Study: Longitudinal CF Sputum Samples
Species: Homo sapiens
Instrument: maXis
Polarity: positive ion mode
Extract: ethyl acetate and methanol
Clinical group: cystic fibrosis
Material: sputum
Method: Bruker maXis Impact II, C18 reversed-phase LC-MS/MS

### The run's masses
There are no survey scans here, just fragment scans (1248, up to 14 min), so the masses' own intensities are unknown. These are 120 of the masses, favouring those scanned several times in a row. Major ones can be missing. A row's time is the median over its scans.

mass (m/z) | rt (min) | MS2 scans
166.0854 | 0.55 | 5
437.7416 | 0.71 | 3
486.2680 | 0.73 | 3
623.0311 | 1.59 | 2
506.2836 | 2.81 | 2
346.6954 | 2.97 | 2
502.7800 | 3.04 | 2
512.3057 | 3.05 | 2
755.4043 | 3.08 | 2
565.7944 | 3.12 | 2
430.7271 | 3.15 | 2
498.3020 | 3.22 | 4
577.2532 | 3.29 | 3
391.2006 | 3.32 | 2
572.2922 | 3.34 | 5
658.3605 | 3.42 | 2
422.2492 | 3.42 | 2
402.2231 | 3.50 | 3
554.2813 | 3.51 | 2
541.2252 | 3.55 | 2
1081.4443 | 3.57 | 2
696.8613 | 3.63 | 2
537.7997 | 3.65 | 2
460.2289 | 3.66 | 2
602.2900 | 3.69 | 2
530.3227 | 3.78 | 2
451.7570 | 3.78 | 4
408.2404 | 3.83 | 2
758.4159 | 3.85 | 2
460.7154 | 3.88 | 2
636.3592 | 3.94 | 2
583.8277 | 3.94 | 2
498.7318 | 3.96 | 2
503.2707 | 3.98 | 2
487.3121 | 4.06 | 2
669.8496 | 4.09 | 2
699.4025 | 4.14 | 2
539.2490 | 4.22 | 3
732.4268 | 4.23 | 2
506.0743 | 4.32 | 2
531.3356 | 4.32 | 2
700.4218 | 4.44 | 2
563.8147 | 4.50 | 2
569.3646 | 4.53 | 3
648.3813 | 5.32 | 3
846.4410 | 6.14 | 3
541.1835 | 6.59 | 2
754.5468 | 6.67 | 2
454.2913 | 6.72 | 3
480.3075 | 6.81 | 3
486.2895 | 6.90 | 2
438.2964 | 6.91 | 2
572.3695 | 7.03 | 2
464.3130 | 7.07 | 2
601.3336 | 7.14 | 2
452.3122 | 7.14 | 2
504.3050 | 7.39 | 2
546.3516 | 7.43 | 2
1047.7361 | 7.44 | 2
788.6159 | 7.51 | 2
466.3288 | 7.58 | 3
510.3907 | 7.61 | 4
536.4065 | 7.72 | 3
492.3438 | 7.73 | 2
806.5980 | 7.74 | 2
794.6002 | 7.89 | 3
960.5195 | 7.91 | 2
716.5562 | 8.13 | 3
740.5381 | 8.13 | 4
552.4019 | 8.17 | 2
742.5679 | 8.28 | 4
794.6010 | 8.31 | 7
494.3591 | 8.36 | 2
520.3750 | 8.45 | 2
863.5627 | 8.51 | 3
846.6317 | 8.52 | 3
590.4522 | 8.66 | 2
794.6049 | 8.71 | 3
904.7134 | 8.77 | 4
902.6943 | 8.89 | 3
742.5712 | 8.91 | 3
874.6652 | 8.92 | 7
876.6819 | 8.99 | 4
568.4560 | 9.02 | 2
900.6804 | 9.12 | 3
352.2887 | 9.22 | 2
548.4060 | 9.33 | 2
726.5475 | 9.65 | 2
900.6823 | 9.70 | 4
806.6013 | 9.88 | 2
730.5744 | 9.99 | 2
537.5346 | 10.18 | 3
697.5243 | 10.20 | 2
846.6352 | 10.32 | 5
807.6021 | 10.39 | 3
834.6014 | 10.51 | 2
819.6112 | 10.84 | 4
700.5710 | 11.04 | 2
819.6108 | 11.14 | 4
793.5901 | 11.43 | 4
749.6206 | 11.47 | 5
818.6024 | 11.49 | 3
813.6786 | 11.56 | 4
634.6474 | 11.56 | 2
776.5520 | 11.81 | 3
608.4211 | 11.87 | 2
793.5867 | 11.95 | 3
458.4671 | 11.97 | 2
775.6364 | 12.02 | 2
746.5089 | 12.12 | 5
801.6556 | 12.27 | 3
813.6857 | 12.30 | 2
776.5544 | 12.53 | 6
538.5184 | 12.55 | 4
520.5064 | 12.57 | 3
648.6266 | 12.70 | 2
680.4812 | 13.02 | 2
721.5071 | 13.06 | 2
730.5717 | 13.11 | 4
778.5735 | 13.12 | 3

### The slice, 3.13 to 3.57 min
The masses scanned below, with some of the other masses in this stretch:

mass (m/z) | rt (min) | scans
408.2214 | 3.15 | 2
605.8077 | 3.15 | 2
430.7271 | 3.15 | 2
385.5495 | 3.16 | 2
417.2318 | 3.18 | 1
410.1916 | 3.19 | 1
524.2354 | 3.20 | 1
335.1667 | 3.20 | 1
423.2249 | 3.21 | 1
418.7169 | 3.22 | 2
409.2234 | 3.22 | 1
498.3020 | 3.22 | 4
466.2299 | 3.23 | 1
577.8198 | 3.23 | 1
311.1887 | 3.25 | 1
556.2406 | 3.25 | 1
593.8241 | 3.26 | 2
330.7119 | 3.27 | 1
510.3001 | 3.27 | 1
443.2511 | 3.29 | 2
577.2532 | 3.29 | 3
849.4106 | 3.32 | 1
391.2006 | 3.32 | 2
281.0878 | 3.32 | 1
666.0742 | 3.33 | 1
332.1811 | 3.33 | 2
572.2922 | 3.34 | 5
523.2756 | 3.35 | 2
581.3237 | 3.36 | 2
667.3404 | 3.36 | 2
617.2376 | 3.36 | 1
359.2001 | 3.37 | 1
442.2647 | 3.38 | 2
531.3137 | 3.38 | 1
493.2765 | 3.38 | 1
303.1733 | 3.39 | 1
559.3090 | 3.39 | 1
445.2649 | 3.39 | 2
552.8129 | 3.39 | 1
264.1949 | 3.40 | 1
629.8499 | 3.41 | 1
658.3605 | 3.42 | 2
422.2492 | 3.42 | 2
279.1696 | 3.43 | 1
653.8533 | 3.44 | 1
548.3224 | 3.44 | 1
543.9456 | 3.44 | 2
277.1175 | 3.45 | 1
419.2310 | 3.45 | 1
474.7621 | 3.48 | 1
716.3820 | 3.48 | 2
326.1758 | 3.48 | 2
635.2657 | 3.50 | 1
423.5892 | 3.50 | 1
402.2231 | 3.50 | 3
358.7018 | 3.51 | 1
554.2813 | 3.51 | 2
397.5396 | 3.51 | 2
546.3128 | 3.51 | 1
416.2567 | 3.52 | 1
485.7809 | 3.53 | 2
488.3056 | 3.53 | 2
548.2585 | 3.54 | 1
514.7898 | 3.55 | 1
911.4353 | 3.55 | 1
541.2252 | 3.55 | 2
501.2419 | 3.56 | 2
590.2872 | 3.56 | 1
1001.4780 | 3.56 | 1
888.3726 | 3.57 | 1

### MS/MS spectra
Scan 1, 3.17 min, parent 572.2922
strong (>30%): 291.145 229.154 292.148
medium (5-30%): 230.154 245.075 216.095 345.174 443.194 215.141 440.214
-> Likely formula C25H41N5O10 ([M+H]+, ion C25H42N5O10+). This scan alone may not settle the call. Confidence 0.81.
Peak formulas, by exact mass: 245.075 C9H13N2O6+; 229.154 C11H21N2O3+; 216.095 C8H14N3O4+; 215.141 C15H19O+

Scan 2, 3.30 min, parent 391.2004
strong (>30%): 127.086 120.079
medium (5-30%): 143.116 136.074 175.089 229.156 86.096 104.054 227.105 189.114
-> Low-mass fragments fit 86.096 C5H12N+. Possible markers: 86.096 (leucine or isoleucine immonium). Formula: undetermined. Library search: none.

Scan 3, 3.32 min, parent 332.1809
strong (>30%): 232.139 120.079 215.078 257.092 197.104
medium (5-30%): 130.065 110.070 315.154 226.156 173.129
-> Losses from the precursor: NH3 to 315.154. Low-mass fragments fit 130.065 C9H8N+, 120.079 C8H10N+. Possible markers: 130.065 (indole methylene), 120.079 (phenylalanine immonium). Formula: undetermined. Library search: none.

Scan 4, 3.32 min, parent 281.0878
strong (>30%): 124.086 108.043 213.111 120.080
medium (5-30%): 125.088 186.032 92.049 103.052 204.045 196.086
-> Low-mass fragments fit 120.080 C8H10N+, 92.049 C6H6N+. Possible markers: 120.080 (phenylalanine immonium). Formula: undetermined. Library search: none.

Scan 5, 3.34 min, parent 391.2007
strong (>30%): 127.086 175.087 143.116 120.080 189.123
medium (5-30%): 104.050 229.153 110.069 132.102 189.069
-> Low-mass fragments fit 120.080 C8H10N+, 104.050 C7H6N+. Possible markers: 120.080 (phenylalanine immonium). Formula: undetermined. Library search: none.

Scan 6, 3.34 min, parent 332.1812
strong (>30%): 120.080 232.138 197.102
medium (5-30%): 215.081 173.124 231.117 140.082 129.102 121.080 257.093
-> Ion formula probably C14H26N3O6+. The call may need more than this one scan. Confidence 0.55.
Peak formulas, by exact mass: 215.081 C12H11N2O2+; 197.102 C10H15NO3+•; 140.082 C6H10N3O+ loss of C8H16O5; 129.102 C6H13N2O+; 120.080 C8H10N+

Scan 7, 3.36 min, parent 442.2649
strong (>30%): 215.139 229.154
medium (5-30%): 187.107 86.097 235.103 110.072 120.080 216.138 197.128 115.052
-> Low-mass fragments fit 120.080 C8H10N+, 86.097 C5H12N+. Formula: undetermined. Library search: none.

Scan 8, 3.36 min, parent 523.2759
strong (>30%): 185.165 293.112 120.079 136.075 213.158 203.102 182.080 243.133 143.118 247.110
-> Likely formula C25H38N4O8 ([M+H]+, ion C25H39N4O8+). Confidence 0.95.
Peak formulas, by exact mass: 293.112 C14H17N2O5+; 247.110 C18H15O+; 243.133 C11H19N2O4+; 213.158 C11H21N2O2+; 203.102 C8H15N2O4+; 182.080 C9H12NO3+; 143.118 C7H15N2O+; 136.075 C8H10NO+; 120.079 C8H10N+

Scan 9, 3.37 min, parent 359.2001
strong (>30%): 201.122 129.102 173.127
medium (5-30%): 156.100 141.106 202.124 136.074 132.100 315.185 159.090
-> Low-mass fragments fit 129.102 C6H13N2O+. Formula: undetermined. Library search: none.

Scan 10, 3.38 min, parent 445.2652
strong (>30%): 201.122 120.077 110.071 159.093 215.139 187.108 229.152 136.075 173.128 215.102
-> Likely formula C20H36N4O7 ([M+H]+, ion C20H37N4O7+). This scan alone may not settle the call. Confidence 0.84.
Peak formulas, by exact mass: 229.152 C11H21N2O3+; 215.139 C10H19N2O3+; 215.102 C9H15N2O4+; 201.122 C9H17N2O3+; 187.108 C8H15N2O3+; 173.128 C8H17N2O2+; 136.075 C8H10NO+; 110.071 C5H8N3+

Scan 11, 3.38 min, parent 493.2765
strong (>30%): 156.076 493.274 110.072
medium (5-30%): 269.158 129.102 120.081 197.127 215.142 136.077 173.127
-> Low-mass fragments fit 129.102 C6H13N2O+. Formula: undetermined. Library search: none.

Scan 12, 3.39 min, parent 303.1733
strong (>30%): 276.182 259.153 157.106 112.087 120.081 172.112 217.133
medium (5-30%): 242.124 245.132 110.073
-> Formula: undetermined. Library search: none.

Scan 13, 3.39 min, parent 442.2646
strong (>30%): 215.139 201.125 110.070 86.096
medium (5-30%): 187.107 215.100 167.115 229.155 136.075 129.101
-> Ion formula probably C20H36N5O6+. This scan alone may not settle the call. Confidence 0.72.
Peak formulas, by exact mass: 229.155 C11H21N2O3+; 215.139 C10H19N2O3+; 215.100 C9H15N2O4+; 201.125 C14H17O+; 187.107 C8H15N2O3+; 167.115 C7H13N5+•; 136.075 C8H10NO+; 129.101 C6H13N2O+; 110.070 C5H8N3+; 86.096 C5H12N+

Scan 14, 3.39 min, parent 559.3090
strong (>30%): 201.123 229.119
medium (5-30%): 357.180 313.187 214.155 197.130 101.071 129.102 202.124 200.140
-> Likely formula C24H42N6O9 ([M+H]+, ion C24H43N6O9+). Confidence 0.71.
Peak formulas, by exact mass: 229.119 C11H13N6+; 201.123 C9H17N2O3+; 197.130 C15H17+; 129.102 C6H13N2O+; 101.071 C4H9N2O+

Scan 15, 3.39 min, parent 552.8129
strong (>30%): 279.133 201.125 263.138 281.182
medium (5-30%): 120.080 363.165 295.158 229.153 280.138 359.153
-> Low-mass fragments fit 120.080 C8H10N+. Possible markers: 120.080 (phenylalanine immonium). Formula: undetermined. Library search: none.

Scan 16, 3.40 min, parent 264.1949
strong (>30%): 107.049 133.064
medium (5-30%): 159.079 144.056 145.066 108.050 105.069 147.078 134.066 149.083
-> Composition C16H26NO2+; not identified further. Confidence 1.00. Likely class: Organooxygen compounds.
Peak formulas, by exact mass: 147.078 C10H11O+ loss of C6H15NO; 144.056 C10H8O+•; 133.064 C9H9O+ loss of C7H17NO; 107.049 C7H7O+ loss of C9H19NO; 105.069 C8H9+ loss of C8H17NO2

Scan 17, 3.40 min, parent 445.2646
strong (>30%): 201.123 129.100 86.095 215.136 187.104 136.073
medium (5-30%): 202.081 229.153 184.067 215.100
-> Likely formula C20H36N4O7 ([M+H]+, ion C20H37N4O7+). This scan alone may not settle the call. Confidence 0.85.
Peak formulas, by exact mass: 229.153 C11H21N2O3+; 215.136 C10H19N2O3+; 215.100 C9H15N2O4+; 202.081 C7H12N3O4+; 201.123 C9H17N2O3+; 86.095 C5H12N+

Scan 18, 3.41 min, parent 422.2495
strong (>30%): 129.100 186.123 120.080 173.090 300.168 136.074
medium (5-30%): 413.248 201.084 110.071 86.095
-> Low-mass fragments fit 120.080 C8H10N+, 86.095 C5H12N+. Possible markers: 120.080 (phenylalanine immonium), 86.095 (leucine or isoleucine immonium). Formula candidates: C18H36N3O8+ 0.08. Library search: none.

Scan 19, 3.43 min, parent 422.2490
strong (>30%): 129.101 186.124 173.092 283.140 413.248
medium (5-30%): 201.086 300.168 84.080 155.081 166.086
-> Low-mass fragments fit 84.080 C5H10N+. Possible markers: 84.080 (lysine or pipecolate immonium). Formula: undetermined. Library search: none.

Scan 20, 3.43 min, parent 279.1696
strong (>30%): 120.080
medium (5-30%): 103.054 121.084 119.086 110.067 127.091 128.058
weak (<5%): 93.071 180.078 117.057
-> [M+H]+ of C15H22N2O3; a weak lead is 2-[[(2S)-2-amino-3-phenylpropanoyl]amino]hexanoic acid, CCCCC(NC(=O)C(N)Cc1ccccc1)C(=O)O or something close to it. Confidence 0.52. Likely class: Carboxylic acids and derivatives.
Peak formulas, by exact mass: 120.080 C8H10N+ loss of C7H13NO3; 119.086 C9H11+ loss of C6H12N2O3; 103.054 C8H7+ loss of C7H16N2O3

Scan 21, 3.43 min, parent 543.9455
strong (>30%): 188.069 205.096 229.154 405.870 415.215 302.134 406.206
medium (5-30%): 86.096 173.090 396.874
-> Low-mass fragments fit 86.096 C5H12N+. Possible markers: 86.096 (leucine or isoleucine immonium). Formula: undetermined. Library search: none.

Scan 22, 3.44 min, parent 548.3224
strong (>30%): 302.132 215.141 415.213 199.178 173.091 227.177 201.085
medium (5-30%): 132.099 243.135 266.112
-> Ion formula probably C27H50NO8S+. The call may need more than this one scan. Confidence 0.66.
Peak formulas, by exact mass: 415.213 C21H35O6S+ loss of C6H15NO2; 302.132 C14H22O7+•; 243.135 C16H19O2+; 227.177 C17H23+; 215.141 C15H19O+

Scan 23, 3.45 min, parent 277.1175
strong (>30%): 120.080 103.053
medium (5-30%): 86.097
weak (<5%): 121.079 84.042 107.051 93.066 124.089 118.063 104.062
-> Likely formula C14H16N2O4 ([M+H]+, ion C14H17N2O4+). Confidence 0.97.
Peak formulas, by exact mass: 120.080 C8H10N+ loss of C6H7NO4; 103.053 C8H7+ loss of C6H10N2O4; 86.097 C5H12N+ loss of C9H5NO4

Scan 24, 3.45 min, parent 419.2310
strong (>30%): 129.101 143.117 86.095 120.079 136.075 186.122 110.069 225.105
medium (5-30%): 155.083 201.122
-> Low-mass fragments fit 136.075 C8H10NO+, 86.095 C5H12N+. Possible markers: 136.075 (tyrosine immonium), 86.095 (leucine or isoleucine immonium). Formula: undetermined. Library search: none.

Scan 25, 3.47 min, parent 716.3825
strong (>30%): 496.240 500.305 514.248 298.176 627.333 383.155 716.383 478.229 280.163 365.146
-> Likely formula C31H53N7O12 ([M+H]+, ion C31H54N7O12+). Confidence 0.81.
Peak formulas, by exact mass: 716.383 C31H54N7O12+ (precursor); 627.333 C28H47N6O10+ loss of C3H7NO2; 514.248 C22H36N5O9+; 496.240 C22H34N5O8+; 280.163 C14H22N3O3+

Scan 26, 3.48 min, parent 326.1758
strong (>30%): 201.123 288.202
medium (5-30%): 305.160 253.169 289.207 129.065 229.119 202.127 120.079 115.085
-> Low-mass fragments fit 115.085 C5H11N2O+. Formula: undetermined. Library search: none.

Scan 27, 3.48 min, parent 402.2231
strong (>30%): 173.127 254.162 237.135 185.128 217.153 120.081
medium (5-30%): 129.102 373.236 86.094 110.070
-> Ion formula probably C18H32N3O7+. This scan alone may not settle the call. Confidence 0.78.
Peak formulas, by exact mass: 254.162 C16H20N3+; 237.135 C13H19NO3+•; 217.153 C10H21N2O3+ loss of C8H11NO4; 185.128 C9H17N2O2+; 173.127 C8H17N2O2+; 129.102 C6H13N2O+; 110.070 C5H8N3+

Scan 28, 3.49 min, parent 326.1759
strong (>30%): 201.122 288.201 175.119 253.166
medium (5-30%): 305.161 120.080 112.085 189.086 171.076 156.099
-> Low-mass fragments fit 120.080 C8H10N+. Possible markers: 120.080 (phenylalanine immonium). Formula: undetermined. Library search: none.

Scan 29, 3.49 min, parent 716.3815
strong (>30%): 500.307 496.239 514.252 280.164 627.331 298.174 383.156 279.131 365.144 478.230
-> Likely formula C31H53N7O12 ([M+H]+, ion C31H54N7O12+). Confidence 0.81.
Peak formulas, by exact mass: 627.331 C28H47N6O10+ loss of C3H7NO2; 478.230 C15H36N5O12+; 280.164 C14H22N3O3+; 279.131 C14H19N2O4+

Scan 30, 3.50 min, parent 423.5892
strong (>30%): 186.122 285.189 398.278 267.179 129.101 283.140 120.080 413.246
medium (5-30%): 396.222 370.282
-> Low-mass fragments fit 120.080 C8H10N+. Possible markers: 120.080 (phenylalanine immonium). Formula: undetermined. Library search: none.

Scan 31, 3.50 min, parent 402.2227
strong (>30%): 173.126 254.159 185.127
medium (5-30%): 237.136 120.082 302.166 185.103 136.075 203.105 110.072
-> Ion formula probably C18H32N3O7+. This scan alone may not settle the call. Confidence 0.77.
Peak formulas, by exact mass: 254.159 C10H24NO6+ loss of C8H8N2O; 237.136 C16H17N2+; 203.105 C13H15O2+; 185.127 C9H17N2O2+; 173.126 C8H17N2O2+; 136.075 C8H10NO+

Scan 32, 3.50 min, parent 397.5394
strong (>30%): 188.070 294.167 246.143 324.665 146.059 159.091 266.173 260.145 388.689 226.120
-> Formula: undetermined. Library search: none.

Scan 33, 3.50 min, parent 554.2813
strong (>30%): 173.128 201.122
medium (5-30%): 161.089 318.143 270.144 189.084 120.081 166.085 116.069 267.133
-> Likely formula C25H39N5O9 ([M+H]+, ion C25H40N5O9+). Confidence 0.85.
Chance of each structure for C25H39N5O9 [M+H]+: CC(C)CC(NC(=O)C(N)CO)C(=O)NC(CO)C(=O)NC(C(=O)NC(Cc1ccccc1)C(=O)O)C(C)O (in silico) (7%); CCC(C)C(NC(=O)C(N)CO)C(=O)NC(CO)C(=O)NC(C(=O)NC(Cc1ccccc1)C(=O)O)C(C)O (in silico) (4%); other (89%)
Peak formulas, by exact mass: 318.143 C16H20N3O4+; 270.144 C12H20N3O4+; 267.133 C13H19N2O4+; 201.122 C9H17N2O3+; 173.128 C8H17N2O2+; 166.085 C9H12NO2+; 120.081 C8H10N+; 116.069 C5H10NO2+

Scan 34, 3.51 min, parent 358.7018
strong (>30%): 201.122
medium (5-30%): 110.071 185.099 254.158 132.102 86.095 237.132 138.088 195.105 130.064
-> Low-mass fragments fit 130.064 C9H8N+, 86.095 C5H12N+. Possible markers: 86.095 (leucine or isoleucine immonium). Formula: undetermined. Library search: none.

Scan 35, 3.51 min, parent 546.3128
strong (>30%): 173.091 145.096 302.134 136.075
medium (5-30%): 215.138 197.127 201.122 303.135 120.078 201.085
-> Ion formula probably C24H44N5O9+. Confidence 0.65.
Peak formulas, by exact mass: 215.138 C10H19N2O3+; 201.122 C9H17N2O3+; 201.085 C8H13N2O4+; 197.127 C10H17N2O2+; 173.091 C7H13N2O3+; 145.096 C6H13N2O2+; 136.075 C8H10NO+

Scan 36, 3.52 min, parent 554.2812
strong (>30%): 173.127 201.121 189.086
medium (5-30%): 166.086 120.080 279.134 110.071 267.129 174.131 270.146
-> Likely formula C25H39N5O9 ([M+H]+, ion C25H40N5O9+). Confidence 0.84.
Chance of each structure for C25H39N5O9 [M+H]+: CC(C)CC(NC(=O)C(N)CO)C(=O)NC(CO)C(=O)NC(C(=O)NC(Cc1ccccc1)C(=O)O)C(C)O (in silico) (7%); CCC(C)C(NC(=O)C(N)CO)C(=O)NC(CO)C(=O)NC(C(=O)NC(Cc1ccccc1)C(=O)O)C(C)O (in silico) (4%); other (89%)
Peak formulas, by exact mass: 267.129 C8H19N4O6+; 201.121 C9H17N2O3+; 189.086 C7H13N2O4+; 173.127 C8H17N2O2+; 166.086 C9H12NO2+; 120.080 C8H10N+; 110.071 C5H8N3+

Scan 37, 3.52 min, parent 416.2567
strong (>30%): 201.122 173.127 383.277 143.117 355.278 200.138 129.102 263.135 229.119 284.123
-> Low-mass fragments fit 129.102 C6H13N2O+. Formula: undetermined. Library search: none.

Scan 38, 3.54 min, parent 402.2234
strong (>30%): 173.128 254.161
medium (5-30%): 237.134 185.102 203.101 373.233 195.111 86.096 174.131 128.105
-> Ion formula probably C18H32N3O7+. This scan alone may not settle the call. Confidence 0.68.
Peak formulas, by exact mass: 254.161 C13H22N2O3+•; 237.134 C13H19NO3+•; 203.101 C8H15N2O4+ loss of C10H17NO3; 195.111 C10H15N2O2+; 173.128 C8H17N2O2+; 128.105 C7H14NO+; 86.096 C5H12N+

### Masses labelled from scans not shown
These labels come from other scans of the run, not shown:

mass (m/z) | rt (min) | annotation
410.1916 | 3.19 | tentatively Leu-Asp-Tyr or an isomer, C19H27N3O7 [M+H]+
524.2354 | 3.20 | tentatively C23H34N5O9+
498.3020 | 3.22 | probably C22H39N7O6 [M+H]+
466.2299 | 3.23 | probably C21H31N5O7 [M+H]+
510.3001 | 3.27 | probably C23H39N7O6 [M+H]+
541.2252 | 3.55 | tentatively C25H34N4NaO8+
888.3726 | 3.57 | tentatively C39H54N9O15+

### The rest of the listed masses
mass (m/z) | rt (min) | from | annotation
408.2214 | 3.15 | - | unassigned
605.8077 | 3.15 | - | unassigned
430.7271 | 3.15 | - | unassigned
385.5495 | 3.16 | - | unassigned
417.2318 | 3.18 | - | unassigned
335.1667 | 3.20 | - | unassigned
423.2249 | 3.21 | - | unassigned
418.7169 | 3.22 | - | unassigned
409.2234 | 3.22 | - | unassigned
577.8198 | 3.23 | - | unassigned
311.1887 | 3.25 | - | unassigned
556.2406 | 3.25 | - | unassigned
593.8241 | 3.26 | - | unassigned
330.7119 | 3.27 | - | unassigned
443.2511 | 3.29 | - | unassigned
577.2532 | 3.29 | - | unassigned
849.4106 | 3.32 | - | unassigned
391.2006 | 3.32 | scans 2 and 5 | unassigned
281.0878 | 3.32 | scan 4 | unassigned
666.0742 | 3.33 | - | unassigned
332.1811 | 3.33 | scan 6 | tentatively C14H26N3O6+
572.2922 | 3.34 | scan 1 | probably C25H41N5O10 [M+H]+
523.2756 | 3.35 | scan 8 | probably C25H38N4O8 [M+H]+
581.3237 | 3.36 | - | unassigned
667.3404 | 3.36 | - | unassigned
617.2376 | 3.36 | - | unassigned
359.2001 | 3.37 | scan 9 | unassigned
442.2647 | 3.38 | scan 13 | tentatively C20H36N5O6+
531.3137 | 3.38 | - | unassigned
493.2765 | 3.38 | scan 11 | unassigned
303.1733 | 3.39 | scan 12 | unassigned
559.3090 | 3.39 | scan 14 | probably C24H42N6O9 [M+H]+
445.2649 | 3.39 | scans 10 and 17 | probably C20H36N4O7 [M+H]+
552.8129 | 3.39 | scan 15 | unassigned
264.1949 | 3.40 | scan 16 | C16H26NO2+
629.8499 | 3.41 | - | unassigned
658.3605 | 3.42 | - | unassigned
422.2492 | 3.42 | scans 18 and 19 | unassigned
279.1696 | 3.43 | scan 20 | tentatively 2-[[(2S)-2-amino-3-phenylpropanoyl]amino]hexanoic acid or an isomer, C15H22N2O3 [M+H]+
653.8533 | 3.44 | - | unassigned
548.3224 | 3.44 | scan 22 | tentatively C27H50NO8S+
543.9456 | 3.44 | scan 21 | unassigned
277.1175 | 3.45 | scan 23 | probably C14H16N2O4 [M+H]+
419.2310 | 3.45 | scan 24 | unassigned
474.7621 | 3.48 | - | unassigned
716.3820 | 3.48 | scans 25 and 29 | probably C31H53N7O12 [M+H]+
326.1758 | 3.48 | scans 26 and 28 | unassigned
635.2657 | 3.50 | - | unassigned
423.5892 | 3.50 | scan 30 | unassigned
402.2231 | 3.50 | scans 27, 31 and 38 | tentatively C18H32N3O7+
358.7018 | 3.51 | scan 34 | unassigned
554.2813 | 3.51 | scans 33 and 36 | probably C25H39N5O9 [M+H]+
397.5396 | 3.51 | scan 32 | unassigned
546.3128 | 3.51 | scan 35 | tentatively C24H44N5O9+
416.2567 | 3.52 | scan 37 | unassigned
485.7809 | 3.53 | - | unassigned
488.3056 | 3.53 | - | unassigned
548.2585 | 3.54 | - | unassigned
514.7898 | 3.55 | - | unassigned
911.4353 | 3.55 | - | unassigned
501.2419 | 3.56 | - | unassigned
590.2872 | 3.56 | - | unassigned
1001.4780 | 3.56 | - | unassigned